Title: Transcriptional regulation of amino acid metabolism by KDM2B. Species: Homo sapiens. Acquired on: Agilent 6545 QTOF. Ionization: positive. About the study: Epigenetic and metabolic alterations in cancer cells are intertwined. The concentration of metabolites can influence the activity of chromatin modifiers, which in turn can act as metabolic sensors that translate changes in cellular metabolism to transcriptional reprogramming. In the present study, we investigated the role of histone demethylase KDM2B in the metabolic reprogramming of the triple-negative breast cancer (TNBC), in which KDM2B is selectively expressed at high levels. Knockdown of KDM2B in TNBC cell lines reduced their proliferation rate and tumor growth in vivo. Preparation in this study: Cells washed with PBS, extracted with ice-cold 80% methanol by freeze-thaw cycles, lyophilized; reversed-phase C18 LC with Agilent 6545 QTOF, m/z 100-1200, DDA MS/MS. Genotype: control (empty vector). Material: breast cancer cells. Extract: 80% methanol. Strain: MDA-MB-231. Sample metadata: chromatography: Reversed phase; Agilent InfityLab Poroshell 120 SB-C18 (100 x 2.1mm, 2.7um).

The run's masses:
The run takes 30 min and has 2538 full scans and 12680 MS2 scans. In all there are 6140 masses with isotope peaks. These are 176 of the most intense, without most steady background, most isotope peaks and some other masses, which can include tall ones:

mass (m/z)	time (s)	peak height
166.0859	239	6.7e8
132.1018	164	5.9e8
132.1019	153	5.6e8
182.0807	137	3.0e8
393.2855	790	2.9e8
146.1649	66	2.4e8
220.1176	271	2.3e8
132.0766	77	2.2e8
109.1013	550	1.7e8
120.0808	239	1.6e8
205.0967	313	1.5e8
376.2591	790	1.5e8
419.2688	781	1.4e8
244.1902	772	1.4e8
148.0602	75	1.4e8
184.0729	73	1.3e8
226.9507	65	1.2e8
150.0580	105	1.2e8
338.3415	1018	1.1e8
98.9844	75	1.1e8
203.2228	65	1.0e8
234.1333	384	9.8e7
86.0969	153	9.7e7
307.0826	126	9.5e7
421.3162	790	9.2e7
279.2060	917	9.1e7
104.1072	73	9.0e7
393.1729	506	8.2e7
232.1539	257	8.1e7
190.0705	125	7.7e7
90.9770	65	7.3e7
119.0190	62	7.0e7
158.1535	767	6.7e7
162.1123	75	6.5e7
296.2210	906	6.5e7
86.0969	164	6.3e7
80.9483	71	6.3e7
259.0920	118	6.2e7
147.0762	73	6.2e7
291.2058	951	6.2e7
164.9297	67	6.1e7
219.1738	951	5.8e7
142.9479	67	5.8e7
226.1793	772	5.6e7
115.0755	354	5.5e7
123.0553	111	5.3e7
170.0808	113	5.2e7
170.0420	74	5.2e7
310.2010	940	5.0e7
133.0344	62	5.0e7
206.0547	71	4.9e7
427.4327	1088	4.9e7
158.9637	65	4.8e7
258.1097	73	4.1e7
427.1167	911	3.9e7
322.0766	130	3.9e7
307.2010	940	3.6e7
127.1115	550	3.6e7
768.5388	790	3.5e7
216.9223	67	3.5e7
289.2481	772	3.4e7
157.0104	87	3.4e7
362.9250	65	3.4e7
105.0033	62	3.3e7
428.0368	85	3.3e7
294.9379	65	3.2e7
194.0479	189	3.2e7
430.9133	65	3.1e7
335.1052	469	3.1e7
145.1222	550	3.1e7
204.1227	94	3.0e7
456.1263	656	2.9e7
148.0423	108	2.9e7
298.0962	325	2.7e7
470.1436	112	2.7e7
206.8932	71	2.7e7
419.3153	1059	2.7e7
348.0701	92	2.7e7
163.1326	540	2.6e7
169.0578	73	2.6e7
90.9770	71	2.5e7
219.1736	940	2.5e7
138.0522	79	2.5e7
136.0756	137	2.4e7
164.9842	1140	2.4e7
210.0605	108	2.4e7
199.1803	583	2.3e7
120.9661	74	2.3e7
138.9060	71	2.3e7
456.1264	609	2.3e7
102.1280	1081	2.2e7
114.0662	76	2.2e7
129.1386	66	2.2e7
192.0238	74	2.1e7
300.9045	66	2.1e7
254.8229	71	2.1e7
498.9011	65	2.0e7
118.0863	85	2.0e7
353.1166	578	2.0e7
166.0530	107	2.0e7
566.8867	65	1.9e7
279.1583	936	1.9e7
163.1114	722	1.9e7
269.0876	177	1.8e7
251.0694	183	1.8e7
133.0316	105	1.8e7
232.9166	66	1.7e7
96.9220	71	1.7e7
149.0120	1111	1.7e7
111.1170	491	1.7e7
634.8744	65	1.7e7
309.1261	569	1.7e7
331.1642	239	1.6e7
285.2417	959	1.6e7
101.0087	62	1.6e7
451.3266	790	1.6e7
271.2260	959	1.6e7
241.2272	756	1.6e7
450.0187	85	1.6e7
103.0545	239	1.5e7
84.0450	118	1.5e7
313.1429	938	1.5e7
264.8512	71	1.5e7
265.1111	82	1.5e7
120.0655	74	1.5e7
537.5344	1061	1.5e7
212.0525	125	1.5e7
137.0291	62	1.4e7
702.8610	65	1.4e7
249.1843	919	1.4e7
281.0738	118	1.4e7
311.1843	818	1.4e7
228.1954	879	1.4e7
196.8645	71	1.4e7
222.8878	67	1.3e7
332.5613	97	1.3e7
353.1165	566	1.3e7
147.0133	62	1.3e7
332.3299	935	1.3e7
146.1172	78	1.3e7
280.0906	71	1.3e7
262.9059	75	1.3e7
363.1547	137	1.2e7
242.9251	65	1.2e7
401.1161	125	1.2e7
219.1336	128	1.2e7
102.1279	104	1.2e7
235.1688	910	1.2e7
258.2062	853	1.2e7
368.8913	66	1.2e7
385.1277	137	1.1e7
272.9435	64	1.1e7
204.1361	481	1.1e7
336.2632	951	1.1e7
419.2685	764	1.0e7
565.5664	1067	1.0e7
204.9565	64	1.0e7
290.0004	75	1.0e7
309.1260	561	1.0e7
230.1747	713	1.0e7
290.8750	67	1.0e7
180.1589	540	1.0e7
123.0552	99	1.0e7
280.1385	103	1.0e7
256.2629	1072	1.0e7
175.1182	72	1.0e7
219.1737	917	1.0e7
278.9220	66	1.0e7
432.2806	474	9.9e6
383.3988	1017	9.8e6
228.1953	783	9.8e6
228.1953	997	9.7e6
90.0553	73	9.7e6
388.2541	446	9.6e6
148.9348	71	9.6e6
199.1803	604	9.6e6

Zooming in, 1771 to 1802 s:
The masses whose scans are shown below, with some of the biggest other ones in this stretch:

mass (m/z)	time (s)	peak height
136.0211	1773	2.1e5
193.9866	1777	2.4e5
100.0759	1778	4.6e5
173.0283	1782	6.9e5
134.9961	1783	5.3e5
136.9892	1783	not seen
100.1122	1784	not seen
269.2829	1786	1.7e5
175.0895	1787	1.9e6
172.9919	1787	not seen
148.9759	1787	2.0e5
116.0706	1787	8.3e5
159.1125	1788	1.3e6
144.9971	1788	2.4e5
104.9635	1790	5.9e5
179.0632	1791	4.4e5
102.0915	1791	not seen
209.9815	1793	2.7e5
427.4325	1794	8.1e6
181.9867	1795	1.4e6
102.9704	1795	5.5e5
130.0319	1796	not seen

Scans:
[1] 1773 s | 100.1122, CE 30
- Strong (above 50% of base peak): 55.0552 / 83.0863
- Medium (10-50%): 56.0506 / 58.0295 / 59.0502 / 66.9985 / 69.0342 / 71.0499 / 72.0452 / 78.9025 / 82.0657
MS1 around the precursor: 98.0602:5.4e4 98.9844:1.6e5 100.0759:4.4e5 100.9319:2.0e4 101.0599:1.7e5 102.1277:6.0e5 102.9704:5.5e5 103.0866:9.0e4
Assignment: Precursor loses NH3 to 83.0863, C2H7N to 55.0552. Small ions: 83.0863 C6H11+. Formula: undetermined. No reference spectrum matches.

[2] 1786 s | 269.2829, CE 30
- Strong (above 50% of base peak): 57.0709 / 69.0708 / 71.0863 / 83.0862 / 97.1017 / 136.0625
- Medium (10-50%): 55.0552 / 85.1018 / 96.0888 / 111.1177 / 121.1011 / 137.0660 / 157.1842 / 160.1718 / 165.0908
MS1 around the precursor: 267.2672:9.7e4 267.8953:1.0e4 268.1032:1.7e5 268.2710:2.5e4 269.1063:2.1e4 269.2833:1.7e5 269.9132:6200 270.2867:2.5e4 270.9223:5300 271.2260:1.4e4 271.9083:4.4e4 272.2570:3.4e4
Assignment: A weak lead: FOH 18:1, C18H36O, [M+H]+.
Peak formulas, by exact mass:
- m/z 55.0552 C4H7+
- m/z 57.0709 C4H9+
- m/z 69.0708 C5H9+
- m/z 71.0863 C5H11+
- m/z 83.0862 C6H11+
- m/z 85.1018 C6H13+
- m/z 97.1017 C7H13+
- m/z 111.1177 C8H15+

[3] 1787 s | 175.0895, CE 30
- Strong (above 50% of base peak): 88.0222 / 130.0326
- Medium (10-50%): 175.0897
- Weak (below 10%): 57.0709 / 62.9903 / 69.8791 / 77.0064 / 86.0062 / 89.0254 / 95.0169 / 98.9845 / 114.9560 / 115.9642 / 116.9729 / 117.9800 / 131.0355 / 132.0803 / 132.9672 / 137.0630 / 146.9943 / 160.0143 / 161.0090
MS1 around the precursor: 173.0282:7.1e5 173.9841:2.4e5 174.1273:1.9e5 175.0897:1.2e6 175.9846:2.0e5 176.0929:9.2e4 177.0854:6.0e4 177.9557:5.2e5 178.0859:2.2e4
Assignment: Ion C7H15N2OS+, likely [M+H]+ of C7H14N2OS; structure open.
Peak formulas, by exact mass:
- m/z 88.0222 C3H6NS+ loss of C4H9NO
- m/z 130.0326 C5H8NOS+ loss of C2H7N
- m/z 175.0897 C7H15N2OS+ precursor
Chance of each structure for C7H14N2OS [M+H]+:
- N,N-dimethylmorpholine-4-carbothioamide, CN(C)C(=S)N1CCOCC1 (0.36)
- other (0.64)

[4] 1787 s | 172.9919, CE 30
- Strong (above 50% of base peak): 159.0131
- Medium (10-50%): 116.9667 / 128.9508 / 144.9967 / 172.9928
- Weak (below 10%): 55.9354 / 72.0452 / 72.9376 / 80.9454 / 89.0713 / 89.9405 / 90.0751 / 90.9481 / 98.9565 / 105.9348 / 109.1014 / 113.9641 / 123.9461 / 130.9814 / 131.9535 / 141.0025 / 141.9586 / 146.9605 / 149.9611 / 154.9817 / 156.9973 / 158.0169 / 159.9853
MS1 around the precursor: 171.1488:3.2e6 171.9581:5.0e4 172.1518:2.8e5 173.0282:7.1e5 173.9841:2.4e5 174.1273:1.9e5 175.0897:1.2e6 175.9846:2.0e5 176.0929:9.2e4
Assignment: Likely inorganic or metal-containing ion.

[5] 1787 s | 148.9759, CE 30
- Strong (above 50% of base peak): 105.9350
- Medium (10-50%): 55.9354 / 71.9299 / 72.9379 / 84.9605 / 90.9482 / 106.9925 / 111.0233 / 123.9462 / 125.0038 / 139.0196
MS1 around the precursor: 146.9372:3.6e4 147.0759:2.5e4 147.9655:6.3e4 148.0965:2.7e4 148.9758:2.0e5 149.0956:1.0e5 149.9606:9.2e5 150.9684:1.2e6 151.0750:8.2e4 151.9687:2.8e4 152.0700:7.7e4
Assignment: Likely inorganic or metal-containing ion.

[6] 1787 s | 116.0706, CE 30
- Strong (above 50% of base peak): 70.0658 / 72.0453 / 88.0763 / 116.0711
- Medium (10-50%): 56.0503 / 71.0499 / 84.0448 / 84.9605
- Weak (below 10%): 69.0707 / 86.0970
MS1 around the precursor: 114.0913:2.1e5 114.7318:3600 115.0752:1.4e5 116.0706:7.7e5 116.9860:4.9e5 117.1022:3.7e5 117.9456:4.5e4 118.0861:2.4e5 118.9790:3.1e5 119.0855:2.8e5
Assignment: Ion C5H10NO2+, likely [M+H]+ of C5H9NO2; structure open.
Peak formulas, by exact mass:
- m/z 56.0503 C3H6N+ loss of C2H4O2
- m/z 70.0658 C4H8N+ loss of CH2O2
- m/z 71.0499 C4H7O+ loss of CH3NO
- m/z 72.0453 C3H6NO+ loss of C2H4O
- m/z 84.0448 C4H6NO+ loss of CH4O
- m/z 88.0763 C4H10NO+ loss of CO
- m/z 116.0711 C5H10NO2+ precursor

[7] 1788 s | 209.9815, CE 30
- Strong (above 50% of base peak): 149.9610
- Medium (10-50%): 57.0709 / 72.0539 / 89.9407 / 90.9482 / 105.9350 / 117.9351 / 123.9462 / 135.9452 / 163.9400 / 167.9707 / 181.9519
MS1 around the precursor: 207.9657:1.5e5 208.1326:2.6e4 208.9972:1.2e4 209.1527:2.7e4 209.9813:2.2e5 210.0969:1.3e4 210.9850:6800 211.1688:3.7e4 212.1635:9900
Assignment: Likely inorganic or metal-containing ion.

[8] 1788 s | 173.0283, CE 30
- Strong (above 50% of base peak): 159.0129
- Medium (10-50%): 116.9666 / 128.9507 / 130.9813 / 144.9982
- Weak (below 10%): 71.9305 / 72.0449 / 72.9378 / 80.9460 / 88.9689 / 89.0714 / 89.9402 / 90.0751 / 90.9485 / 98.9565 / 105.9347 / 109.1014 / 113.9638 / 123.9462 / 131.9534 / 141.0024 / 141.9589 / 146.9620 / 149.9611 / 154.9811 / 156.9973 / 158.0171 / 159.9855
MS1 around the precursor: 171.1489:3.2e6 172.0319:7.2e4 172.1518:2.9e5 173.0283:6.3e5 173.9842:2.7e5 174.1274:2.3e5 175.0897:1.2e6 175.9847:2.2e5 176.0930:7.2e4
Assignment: Likely inorganic or metal-containing ion.

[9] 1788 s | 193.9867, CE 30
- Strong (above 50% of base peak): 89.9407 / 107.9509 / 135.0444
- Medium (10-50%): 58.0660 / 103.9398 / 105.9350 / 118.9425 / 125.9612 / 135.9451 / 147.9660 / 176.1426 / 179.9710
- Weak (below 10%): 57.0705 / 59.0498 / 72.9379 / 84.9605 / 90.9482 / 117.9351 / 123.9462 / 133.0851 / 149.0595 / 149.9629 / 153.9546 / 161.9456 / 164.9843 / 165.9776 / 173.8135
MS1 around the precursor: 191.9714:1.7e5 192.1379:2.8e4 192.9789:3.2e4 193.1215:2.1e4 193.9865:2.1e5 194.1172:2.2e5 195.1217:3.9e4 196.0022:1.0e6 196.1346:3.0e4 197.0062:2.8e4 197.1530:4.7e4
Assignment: Likely inorganic or metal-containing ion. The spectrum may be mixed.

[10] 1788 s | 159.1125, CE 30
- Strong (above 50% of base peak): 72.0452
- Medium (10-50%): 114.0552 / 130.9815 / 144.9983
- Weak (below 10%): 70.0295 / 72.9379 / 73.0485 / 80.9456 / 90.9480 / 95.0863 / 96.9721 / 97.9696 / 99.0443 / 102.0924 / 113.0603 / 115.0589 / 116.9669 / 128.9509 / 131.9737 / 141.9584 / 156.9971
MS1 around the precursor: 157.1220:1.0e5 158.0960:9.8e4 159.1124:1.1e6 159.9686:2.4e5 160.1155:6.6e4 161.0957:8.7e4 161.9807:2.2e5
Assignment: Tentatively N,N-dimethylmorpholine-4-carboxamide, CN(C)C(=O)N1CCOCC1 or a related isomer (C7H14N2O2, [M+H]+).
Peak formulas, by exact mass:
- m/z 72.0452 C3H6NO+ loss of C4H9NO
- m/z 114.0552 C5H8NO2+ loss of C2H7N
Chance of each structure for C7H14N2O2 [M+H]+:
- N,N-dimethylmorpholine-4-carboxamide, CN(C)C(=O)N1CCOCC1 (0.48)
- other (0.52)

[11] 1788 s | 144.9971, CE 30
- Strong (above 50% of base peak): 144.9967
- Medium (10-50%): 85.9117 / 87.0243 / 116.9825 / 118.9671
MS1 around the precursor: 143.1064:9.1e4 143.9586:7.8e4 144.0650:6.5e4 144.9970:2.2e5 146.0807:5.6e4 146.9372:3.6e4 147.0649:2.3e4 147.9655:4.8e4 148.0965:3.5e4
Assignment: Likely inorganic or metal-containing ion.

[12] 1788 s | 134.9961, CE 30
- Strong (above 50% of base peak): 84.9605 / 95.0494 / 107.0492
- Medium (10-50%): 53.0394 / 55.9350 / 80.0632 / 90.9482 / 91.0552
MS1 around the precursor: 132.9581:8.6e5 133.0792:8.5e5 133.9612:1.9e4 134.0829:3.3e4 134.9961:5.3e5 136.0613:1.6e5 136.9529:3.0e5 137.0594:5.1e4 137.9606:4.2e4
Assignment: Formula: undetermined. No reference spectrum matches.

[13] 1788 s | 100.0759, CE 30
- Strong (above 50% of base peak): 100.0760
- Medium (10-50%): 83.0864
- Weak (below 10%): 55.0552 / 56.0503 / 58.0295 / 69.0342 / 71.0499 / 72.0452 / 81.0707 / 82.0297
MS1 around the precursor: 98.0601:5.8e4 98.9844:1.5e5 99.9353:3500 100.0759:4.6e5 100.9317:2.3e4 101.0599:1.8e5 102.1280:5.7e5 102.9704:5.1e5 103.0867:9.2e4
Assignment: Ion formula probably C5H10NO+.
Peak formulas, by exact mass:
- m/z 55.0552 C4H7+ loss of CH3NO
- m/z 56.0503 C3H6N+ loss of C2H4O
- m/z 58.0295 C2H4NO+ loss of C3H6
- m/z 69.0342 C4H5O+ loss of CH5N
- m/z 71.0499 C4H7O+ loss of CH3N
- m/z 72.0452 C3H6NO+ loss of C2H4
- m/z 100.0760 C5H10NO+ precursor

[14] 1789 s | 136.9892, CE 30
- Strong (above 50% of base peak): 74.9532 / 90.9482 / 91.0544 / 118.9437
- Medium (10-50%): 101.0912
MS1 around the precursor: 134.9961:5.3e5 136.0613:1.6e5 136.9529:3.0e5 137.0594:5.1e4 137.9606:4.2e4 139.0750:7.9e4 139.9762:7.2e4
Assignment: Likely inorganic or metal-containing ion. This scan alone may not settle the call.

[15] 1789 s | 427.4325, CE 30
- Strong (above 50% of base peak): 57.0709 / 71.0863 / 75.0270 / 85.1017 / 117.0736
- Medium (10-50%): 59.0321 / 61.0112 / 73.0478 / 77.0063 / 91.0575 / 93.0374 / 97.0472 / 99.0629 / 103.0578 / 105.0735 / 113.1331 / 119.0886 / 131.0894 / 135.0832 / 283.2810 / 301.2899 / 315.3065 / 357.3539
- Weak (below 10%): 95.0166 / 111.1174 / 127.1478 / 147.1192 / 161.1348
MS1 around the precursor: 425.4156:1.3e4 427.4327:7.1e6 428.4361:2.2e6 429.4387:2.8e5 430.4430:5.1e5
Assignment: Small ions: 113.1331 C8H17+, 111.1174 C8H15+, 85.1017 C6H13+, 71.0863 C5H11+. Candidate ion formulas, none certain: C28H59S+ 0.10. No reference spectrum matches.

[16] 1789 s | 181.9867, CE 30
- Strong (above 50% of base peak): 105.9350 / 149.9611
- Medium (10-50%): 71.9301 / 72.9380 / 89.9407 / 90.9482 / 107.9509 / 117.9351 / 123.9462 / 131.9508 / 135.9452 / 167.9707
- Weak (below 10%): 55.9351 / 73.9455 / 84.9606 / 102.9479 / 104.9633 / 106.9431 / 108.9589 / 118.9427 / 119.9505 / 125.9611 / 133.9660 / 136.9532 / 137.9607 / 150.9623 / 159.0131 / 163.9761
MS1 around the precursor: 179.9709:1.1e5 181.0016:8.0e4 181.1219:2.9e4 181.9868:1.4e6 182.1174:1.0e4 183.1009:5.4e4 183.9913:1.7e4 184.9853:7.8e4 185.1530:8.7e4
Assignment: Likely inorganic or metal-containing ion.

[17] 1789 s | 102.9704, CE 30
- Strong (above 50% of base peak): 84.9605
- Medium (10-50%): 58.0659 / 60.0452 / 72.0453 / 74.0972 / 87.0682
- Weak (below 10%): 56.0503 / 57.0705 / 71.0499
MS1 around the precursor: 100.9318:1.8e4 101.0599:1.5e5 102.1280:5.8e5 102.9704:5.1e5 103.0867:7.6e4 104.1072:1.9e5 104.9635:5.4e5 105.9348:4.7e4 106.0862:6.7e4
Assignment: Precursor loses H2O to 84.9605. Formula: undetermined. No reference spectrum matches.

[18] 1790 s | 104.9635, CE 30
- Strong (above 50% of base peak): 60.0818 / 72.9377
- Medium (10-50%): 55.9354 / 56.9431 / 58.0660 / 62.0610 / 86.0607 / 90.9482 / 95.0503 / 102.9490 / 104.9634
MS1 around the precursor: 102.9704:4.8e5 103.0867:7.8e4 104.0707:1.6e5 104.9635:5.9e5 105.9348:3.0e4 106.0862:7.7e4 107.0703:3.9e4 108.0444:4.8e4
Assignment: Likely iron adduct ion: FeCH5O2+.

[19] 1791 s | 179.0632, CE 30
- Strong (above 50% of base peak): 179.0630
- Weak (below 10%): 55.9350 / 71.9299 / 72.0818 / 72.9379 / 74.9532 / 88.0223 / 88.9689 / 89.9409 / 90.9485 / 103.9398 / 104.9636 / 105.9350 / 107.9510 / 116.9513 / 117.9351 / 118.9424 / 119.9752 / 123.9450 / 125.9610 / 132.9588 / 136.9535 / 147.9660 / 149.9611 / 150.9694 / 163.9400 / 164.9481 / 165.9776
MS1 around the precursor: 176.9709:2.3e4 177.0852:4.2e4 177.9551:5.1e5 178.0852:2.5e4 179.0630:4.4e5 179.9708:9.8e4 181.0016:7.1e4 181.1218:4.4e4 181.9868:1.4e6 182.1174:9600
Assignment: Likely inorganic or metal-containing ion.

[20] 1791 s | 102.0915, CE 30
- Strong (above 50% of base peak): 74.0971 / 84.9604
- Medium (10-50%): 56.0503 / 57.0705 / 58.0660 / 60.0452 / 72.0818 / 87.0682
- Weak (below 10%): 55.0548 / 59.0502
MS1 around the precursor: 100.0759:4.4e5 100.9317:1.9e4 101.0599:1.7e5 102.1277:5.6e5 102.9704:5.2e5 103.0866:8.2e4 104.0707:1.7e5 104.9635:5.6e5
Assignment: Ion formula probably C5H12NO+.
Peak formulas, by exact mass:
- m/z 55.0548 C4H7+ loss of CH5NO
- m/z 56.0503 C3H6N+ loss of C2H6O
- m/z 57.0705 C4H9+ loss of CH3NO
- m/z 58.0660 C3H8N+ loss of C2H4O
- m/z 59.0502 C3H7O+ loss of C2H5N
- m/z 60.0452 C2H6NO+ loss of C3H6
- m/z 72.0818 C4H10N+ loss of CH2O
- m/z 74.0971 C4H12N+ loss of CO

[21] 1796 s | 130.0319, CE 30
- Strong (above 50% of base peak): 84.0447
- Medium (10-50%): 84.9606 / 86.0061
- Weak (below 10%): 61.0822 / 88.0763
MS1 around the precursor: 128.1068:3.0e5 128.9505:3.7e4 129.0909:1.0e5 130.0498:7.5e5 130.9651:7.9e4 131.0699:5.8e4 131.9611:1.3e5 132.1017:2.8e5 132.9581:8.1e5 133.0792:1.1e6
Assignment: The ion is C5H8NOS+. May be an in-source fragment.
Peak formulas, by exact mass:
- m/z 84.0447 C4H6NO+ loss of CH2S
- m/z 86.0061 C3H4NS+ loss of C2H4O

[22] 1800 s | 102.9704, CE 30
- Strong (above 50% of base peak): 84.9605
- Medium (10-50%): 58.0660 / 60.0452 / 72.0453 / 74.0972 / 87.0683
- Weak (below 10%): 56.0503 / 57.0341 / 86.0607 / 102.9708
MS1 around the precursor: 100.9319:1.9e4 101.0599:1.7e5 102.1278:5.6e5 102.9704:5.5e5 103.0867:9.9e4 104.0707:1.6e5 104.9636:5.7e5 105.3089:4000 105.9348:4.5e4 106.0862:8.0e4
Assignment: Precursor loses H2O to 84.9605. Formula: undetermined. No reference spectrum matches.

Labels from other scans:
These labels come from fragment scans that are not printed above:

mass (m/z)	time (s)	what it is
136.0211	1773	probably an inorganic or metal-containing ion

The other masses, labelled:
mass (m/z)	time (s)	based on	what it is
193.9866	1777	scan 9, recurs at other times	probably an inorganic or metal-containing ion (perhaps background, or a peak's tail)
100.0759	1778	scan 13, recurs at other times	tentatively C5H10NO+ (perhaps background, or a peak's tail)
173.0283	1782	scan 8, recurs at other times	probably an inorganic or metal-containing ion (perhaps background, or a peak's tail)
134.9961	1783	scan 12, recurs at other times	unassigned (perhaps background, or a peak's tail)
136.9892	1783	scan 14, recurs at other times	probably an inorganic or metal-containing ion (not in the survey scan, so doubtful) (perhaps background, or a peak's tail)
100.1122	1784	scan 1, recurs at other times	unassigned (perhaps background, or a peak's tail)
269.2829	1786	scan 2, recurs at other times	tentatively FOH 18:1, C18H36O [M+H]+ (perhaps background, or a peak's tail)
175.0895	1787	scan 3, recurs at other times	probably C7H14N2OS [M+H]+ (perhaps background, or a peak's tail)
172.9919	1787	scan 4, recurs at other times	probably an inorganic or metal-containing ion (not in the survey scan, so doubtful) (perhaps background, or a peak's tail)
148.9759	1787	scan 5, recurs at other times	probably an inorganic or metal-containing ion (perhaps background, or a peak's tail)
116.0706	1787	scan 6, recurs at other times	probably C5H9NO2 [M+H]+ (perhaps background, or a peak's tail)
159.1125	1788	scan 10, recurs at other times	tentatively N,N-dimethylmorpholine-4-carboxamide or an isomer, C7H14N2O2 [M+H]+ (perhaps background, or a peak's tail)
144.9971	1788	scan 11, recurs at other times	probably an inorganic or metal-containing ion (perhaps background, or a peak's tail)
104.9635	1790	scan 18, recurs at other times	probably an iron adduct ion (perhaps background, or a peak's tail)
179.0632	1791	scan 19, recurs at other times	probably an inorganic or metal-containing ion (perhaps background, or a peak's tail)
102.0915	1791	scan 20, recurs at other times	tentatively C5H12NO+ (not in the survey scan, so doubtful) (perhaps background, or a peak's tail)
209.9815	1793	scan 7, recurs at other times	probably an inorganic or metal-containing ion (perhaps background, or a peak's tail)
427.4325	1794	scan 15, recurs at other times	unassigned (perhaps background, or a peak's tail)
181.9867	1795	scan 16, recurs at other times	probably an inorganic or metal-containing ion (perhaps background, or a peak's tail)
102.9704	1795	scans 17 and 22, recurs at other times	unassigned (perhaps background, or a peak's tail)
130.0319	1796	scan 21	C5H8NOS+ (not in the survey scan, so doubtful)